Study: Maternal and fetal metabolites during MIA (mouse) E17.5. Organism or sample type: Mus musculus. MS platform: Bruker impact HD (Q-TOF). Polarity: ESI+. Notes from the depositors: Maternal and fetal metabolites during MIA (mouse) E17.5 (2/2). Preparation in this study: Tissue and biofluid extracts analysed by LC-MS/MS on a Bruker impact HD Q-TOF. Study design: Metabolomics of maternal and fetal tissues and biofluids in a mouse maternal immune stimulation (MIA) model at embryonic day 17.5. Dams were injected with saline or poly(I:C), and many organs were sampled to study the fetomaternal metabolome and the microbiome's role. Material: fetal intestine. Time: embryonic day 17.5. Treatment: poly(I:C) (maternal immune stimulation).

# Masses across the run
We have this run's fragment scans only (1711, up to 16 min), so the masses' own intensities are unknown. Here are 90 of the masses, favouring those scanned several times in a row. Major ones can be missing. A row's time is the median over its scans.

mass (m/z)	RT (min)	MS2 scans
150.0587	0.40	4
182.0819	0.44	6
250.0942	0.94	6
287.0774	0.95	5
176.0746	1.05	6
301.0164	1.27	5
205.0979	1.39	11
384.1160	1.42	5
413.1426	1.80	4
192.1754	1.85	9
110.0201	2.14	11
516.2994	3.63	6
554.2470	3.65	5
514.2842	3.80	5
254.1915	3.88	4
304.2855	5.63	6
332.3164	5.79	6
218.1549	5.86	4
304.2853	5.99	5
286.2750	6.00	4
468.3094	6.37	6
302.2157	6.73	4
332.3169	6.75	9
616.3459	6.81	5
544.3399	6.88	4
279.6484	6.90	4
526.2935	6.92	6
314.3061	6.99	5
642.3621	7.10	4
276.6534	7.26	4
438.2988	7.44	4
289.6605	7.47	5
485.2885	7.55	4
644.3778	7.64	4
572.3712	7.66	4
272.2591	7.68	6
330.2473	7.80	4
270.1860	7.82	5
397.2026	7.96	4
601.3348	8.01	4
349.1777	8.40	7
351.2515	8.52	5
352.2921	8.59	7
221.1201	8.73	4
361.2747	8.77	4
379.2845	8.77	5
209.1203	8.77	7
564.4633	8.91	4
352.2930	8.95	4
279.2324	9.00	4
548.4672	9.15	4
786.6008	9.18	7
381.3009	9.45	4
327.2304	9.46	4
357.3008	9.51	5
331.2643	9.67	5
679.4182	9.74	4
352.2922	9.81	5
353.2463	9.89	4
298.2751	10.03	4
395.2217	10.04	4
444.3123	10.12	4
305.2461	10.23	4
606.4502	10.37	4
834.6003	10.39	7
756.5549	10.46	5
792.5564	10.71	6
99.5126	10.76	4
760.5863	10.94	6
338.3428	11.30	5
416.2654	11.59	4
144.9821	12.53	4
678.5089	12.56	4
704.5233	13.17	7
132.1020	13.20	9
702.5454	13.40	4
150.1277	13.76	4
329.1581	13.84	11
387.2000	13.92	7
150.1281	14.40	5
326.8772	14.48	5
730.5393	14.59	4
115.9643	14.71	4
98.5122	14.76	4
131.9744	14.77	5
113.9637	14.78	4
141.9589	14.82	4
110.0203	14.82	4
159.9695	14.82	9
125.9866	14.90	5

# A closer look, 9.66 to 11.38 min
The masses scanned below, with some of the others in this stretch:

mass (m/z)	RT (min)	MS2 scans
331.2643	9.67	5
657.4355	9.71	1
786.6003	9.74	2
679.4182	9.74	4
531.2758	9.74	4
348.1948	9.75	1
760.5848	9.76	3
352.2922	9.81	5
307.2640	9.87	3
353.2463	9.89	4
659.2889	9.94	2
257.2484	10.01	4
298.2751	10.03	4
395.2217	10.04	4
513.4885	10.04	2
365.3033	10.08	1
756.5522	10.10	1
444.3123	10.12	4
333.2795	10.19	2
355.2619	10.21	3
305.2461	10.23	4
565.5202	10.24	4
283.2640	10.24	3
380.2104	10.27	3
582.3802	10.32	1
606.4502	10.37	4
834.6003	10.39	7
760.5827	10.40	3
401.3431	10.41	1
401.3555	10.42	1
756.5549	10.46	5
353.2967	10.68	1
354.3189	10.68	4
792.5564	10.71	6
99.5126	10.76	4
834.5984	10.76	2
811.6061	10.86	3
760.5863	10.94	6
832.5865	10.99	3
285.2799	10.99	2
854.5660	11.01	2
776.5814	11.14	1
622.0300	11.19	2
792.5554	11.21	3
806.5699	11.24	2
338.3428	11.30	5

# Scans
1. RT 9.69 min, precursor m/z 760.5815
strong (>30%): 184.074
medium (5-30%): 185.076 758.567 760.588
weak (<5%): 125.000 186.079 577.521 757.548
Likely formula C42H82NO8P ([M+H]+, ion C42H83NO8P+).
Assigned peaks:
184.074 = C5H15NO4P+
760.588 = C42H83NO8P+ precursor

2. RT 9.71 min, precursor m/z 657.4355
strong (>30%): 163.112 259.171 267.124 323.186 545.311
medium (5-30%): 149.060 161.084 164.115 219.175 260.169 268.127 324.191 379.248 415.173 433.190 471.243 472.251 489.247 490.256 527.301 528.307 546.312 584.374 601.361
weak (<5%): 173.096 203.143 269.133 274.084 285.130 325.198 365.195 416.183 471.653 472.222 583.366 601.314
Tentatively CC(C)(C)c1cc(CCC(=O)OCC(CO)(CO)COC(=O)CCc2cc(C(C)(C)C)c(O)c(C(C)(C)C)c2)cc(C(C)(C)C)c1O or a related isomer (C39H60O8, [M+H]+).
Chance of each structure for C39H60O8 [M+H]+:
CC(C)(C)c1cc(CCC(=O)OCC(CO)(CO)COC(=O)CCc2cc(C(C)(C)C)c(O)c(C(C)(C)C)c2)cc(C(C)(C)C)c1O (36%)
CC(C)(C)c1cc(CCC(=O)OCC(C)(COC(=O)CCc2cc(C(C)(C)C)c(O)c(C(C)(C)C)c2)C(O)O)cc(C(C)(C)C)c1O (7%)
not listed (57%)
Assigned peaks:
149.060 = C9H9O2+
163.112 = C11H15O+
219.175 = C15H23O+
259.171 = C17H23O2+
267.124 = C14H19O5+
323.186 = C18H27O5+
379.248 = C22H35O5+
415.173 = C23H27O7+
489.247 = C27H37O8+ loss of C12H24
490.256 = C27H38O8+•
527.301 = C31H43O7+ loss of C8H18O
545.311 = C31H45O8+ loss of C8H16

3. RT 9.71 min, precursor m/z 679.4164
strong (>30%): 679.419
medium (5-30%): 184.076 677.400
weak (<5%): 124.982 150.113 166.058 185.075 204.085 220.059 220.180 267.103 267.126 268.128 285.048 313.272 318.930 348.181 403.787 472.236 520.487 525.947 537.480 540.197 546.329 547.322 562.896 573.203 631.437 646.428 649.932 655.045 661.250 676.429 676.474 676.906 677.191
Elutes with scan 2, and the two masses fit one molecule, C39H60O8, as [M+H]+ there and [M+Na]+ here. Without that clue: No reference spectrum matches. No formula scored well. Low-mass fragments fit 150.113 C6H16NO3+.

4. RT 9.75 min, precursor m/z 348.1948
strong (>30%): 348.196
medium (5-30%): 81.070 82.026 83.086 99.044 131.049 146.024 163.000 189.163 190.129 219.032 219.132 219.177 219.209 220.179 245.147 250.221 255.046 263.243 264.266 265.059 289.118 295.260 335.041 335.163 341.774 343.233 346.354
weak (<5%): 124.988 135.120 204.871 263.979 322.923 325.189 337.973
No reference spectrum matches. No formula scored well. Low-mass fragments fit 83.086 C6H11+, 81.070 C6H9+.

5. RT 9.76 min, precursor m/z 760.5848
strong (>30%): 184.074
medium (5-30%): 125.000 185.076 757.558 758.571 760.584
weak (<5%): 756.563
Lipid: PC 34:1 (C42H82NO8P, [M+H]+). Sum composition; the individual chains are not resolved.
Assigned peaks:
125.000 = C2H6O4P+
184.074 = C5H15NO4P+
760.584 = C42H83NO8P+ precursor

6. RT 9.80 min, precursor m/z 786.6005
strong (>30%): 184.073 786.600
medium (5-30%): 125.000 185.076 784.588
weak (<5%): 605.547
Lipid: PC 36:2 (C44H84NO8P, [M+H]+). Only the total of carbons and double bonds is known.
Assigned peaks:
125.000 = C2H6O4P+
184.073 = C5H15NO4P+
786.600 = C44H85NO8P+ precursor

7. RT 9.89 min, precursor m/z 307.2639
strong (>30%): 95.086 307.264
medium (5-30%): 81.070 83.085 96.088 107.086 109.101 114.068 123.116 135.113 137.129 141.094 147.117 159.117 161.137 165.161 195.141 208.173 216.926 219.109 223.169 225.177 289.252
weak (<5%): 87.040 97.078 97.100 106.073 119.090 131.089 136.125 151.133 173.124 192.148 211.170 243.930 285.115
The ion is C20H35O2+.
Assigned peaks:
81.070 = C6H9+
83.085 = C6H11+
95.086 = C7H11+
97.100 = C7H13+
107.086 = C8H11+
109.101 = C8H13+ loss of C12H22O2
123.116 = C9H15+ loss of C11H20O2
147.117 = C11H15+ loss of C9H20O2
159.117 = C12H15+
211.170 = C13H23O2+ loss of C7H12
223.169 = C14H23O2+ loss of C6H12
289.252 = C20H33O+ loss of H2O
307.264 = C20H35O2+ precursor

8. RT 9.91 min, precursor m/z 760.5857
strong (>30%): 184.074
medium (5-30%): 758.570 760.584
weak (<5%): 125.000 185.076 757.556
Lipid: PC 34:1 (C42H82NO8P, [M+H]+). Sum composition; the individual chains are not resolved.
Assigned peaks:
184.074 = C5H15NO4P+
760.584 = C42H83NO8P+ precursor

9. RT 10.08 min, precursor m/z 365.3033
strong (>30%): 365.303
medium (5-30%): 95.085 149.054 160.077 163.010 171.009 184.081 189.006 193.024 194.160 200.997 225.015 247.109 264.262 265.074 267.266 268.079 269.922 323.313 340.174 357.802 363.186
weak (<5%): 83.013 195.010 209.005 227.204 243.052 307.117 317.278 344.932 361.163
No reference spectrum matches. No formula scored well. Low-mass fragments fit 95.085 C7H11+, 83.013 C4H3O2+.

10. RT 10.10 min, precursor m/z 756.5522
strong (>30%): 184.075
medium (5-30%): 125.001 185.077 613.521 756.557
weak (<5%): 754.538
phosphatidylcholine; PC 34:3; C42H78NO8P; [M+H]+. Only the total of carbons and double bonds is known.
Assigned peaks:
184.075 = C5H15NO4P+
613.521 = C40H69O4+
756.557 = C42H79NO8P+ precursor

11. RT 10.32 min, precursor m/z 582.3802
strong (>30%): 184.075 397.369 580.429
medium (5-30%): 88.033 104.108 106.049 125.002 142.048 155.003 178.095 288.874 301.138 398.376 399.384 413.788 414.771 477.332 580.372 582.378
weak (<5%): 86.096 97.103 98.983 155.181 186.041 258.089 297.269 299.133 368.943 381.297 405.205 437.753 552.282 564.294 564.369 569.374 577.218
The ion is C28H57NO9P+. Class: Glycerophospholipids. This scan alone may not settle the call.
Assigned peaks:
104.108 = C5H14NO+
106.049 = C3H8NO3+
184.075 = C5H15NO4P+
258.089 = C11H17NO4P+
397.369 = C25H49O3+ loss of C3H8NO6P
399.384 = C25H51O3+ loss of C3H6NO6P
477.332 = C25H50O6P+ loss of C3H7NO3
564.369 = C28H55NO8P+ loss of H2O
582.378 = C28H57NO9P+ precursor

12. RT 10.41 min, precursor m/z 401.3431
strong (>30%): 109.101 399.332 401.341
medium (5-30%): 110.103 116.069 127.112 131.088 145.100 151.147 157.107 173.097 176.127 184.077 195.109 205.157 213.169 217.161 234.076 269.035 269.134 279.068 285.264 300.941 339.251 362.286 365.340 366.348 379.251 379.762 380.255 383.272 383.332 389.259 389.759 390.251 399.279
The ion is C27H45O2+.

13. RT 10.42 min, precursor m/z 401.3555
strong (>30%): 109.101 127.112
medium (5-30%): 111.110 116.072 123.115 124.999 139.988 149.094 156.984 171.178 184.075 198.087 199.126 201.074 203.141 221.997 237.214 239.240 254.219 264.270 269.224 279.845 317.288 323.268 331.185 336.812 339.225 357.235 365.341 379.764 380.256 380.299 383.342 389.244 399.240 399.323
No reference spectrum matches. Tentative formulas, best first: C26H45N2O+ 0.50. If right, neutral C26H44N2O, [M+H]+. Assuming C26H45N2O+: fragment formulas: 383.342 C26H43N2+, 264.270 C18H34N+, 127.112 C8H15O+, 109.101 C8H13+.

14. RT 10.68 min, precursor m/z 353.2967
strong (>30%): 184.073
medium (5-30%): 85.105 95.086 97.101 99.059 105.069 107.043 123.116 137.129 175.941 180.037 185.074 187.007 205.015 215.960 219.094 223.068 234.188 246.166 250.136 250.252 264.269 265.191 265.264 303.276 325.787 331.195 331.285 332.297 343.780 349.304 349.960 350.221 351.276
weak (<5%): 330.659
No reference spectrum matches. No formula scored well. Low-mass fragments fit 97.101 C7H13+, 95.086 C7H11+.

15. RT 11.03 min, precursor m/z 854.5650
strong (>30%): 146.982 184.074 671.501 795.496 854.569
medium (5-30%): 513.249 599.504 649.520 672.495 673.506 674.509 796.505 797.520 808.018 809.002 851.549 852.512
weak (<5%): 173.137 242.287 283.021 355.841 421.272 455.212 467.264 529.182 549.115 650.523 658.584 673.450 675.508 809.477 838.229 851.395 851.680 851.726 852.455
Best ion formula, uncertain: C48H82NNaO8P+.
Assigned peaks:
146.982 = C2H5NaO4P+
795.496 = C45H73NaO8P+ loss of C3H9N
796.505 = C45H74NaO8P+•
854.569 = C48H82NNaO8P+ precursor

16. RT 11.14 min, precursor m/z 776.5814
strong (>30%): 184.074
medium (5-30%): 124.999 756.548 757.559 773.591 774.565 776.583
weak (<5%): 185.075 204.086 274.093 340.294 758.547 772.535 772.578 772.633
A weak lead: PC 34:1;O, C42H82NO9P, [M+H]+.
Assigned peaks:
124.999 = C2H6O4P+
184.074 = C5H15NO4P+
776.583 = C42H83NO9P+ precursor

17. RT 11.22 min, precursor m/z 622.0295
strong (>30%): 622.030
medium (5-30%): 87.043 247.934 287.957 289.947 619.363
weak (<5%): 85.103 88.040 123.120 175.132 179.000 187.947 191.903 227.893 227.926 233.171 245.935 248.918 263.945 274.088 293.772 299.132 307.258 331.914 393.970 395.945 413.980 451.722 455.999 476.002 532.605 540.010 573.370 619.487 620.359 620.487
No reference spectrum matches. No formula scored well. Low-mass fragments fit 88.040 C3H6NO2+.

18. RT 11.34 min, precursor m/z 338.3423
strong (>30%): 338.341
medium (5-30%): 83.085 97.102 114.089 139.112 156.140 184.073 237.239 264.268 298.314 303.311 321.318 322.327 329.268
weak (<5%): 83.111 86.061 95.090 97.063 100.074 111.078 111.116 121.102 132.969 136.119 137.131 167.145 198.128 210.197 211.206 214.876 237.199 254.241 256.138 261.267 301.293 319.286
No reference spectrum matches. No formula scored well. Low-mass fragments fit 121.102 C9H13+, 97.102 C7H13+, 86.061 C4H8NO+.

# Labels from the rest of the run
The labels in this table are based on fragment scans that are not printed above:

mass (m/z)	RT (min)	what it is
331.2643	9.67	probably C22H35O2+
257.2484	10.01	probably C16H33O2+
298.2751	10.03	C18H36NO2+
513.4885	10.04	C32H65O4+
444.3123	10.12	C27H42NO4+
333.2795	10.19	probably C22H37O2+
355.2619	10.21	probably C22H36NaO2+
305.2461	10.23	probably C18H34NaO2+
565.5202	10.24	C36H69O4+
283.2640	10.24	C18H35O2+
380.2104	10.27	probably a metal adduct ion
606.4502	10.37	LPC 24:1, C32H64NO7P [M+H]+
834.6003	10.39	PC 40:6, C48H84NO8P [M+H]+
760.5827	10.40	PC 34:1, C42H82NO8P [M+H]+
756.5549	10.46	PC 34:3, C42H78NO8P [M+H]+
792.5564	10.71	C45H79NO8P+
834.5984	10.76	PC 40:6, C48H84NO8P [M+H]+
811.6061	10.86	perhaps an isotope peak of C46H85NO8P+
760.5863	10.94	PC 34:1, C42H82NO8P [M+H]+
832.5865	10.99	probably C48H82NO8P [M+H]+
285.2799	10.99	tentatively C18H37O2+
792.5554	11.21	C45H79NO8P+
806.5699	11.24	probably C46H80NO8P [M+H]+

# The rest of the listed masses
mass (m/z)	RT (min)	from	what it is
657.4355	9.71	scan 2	tentatively CC(C)(C)c1cc(CCC(=O)OCC(CO)(CO)COC(=O)CCc2cc(C(C)(C)C)c(O)c(C(C)(C)C)c2)cc(C(C)(C)C)c1O or an isomer, C39H60O8 [M+H]+, usually a lab contaminant
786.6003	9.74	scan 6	PC 36:2, C44H84NO8P [M+H]+
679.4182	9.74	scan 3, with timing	probably [M+Na]+ of the molecule that gives 657.4355 (C39H60O8), usually a lab contaminant
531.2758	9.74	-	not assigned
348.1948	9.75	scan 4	not assigned
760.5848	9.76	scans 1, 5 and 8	PC 34:1, C42H82NO8P [M+H]+
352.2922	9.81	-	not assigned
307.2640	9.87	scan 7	C20H35O2+
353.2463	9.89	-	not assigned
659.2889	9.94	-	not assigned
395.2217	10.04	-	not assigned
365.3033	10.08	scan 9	not assigned
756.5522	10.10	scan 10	PC 34:3, C42H78NO8P [M+H]+
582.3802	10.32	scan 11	probably C28H57NO9P+
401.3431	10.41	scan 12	probably C27H45O2+
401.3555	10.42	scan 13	not assigned
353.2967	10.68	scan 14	not assigned
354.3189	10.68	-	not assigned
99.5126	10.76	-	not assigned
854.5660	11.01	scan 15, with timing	probably [M+Na]+ of the molecule that gives 832.5865 (C48H82NO8P)
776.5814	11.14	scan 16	tentatively PC 34:1;O, C42H82NO9P [M+H]+
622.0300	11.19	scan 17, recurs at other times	not assigned (perhaps background, or a peak's tail)
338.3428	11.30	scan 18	not assigned

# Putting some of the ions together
- At 9.71 min, 2 masses probably come from one molecule, tentatively CC(C)(C)c1cc(CCC(=O)OCC(CO)(CO)COC(=O)CCc2cc(C(C)(C)C)c(O)c(C(C)(C)C)c2)cc(C(C)(C)C)c1O or an isomer (C39H60O8), usually a lab contaminant: 657.4355 [M+H]+ and 679.4182 [M+Na]+.
- At 10.99 min, 2 masses probably come from one molecule, C48H82NO8P: 832.5865 [M+H]+ and 854.5660 [M+Na]+.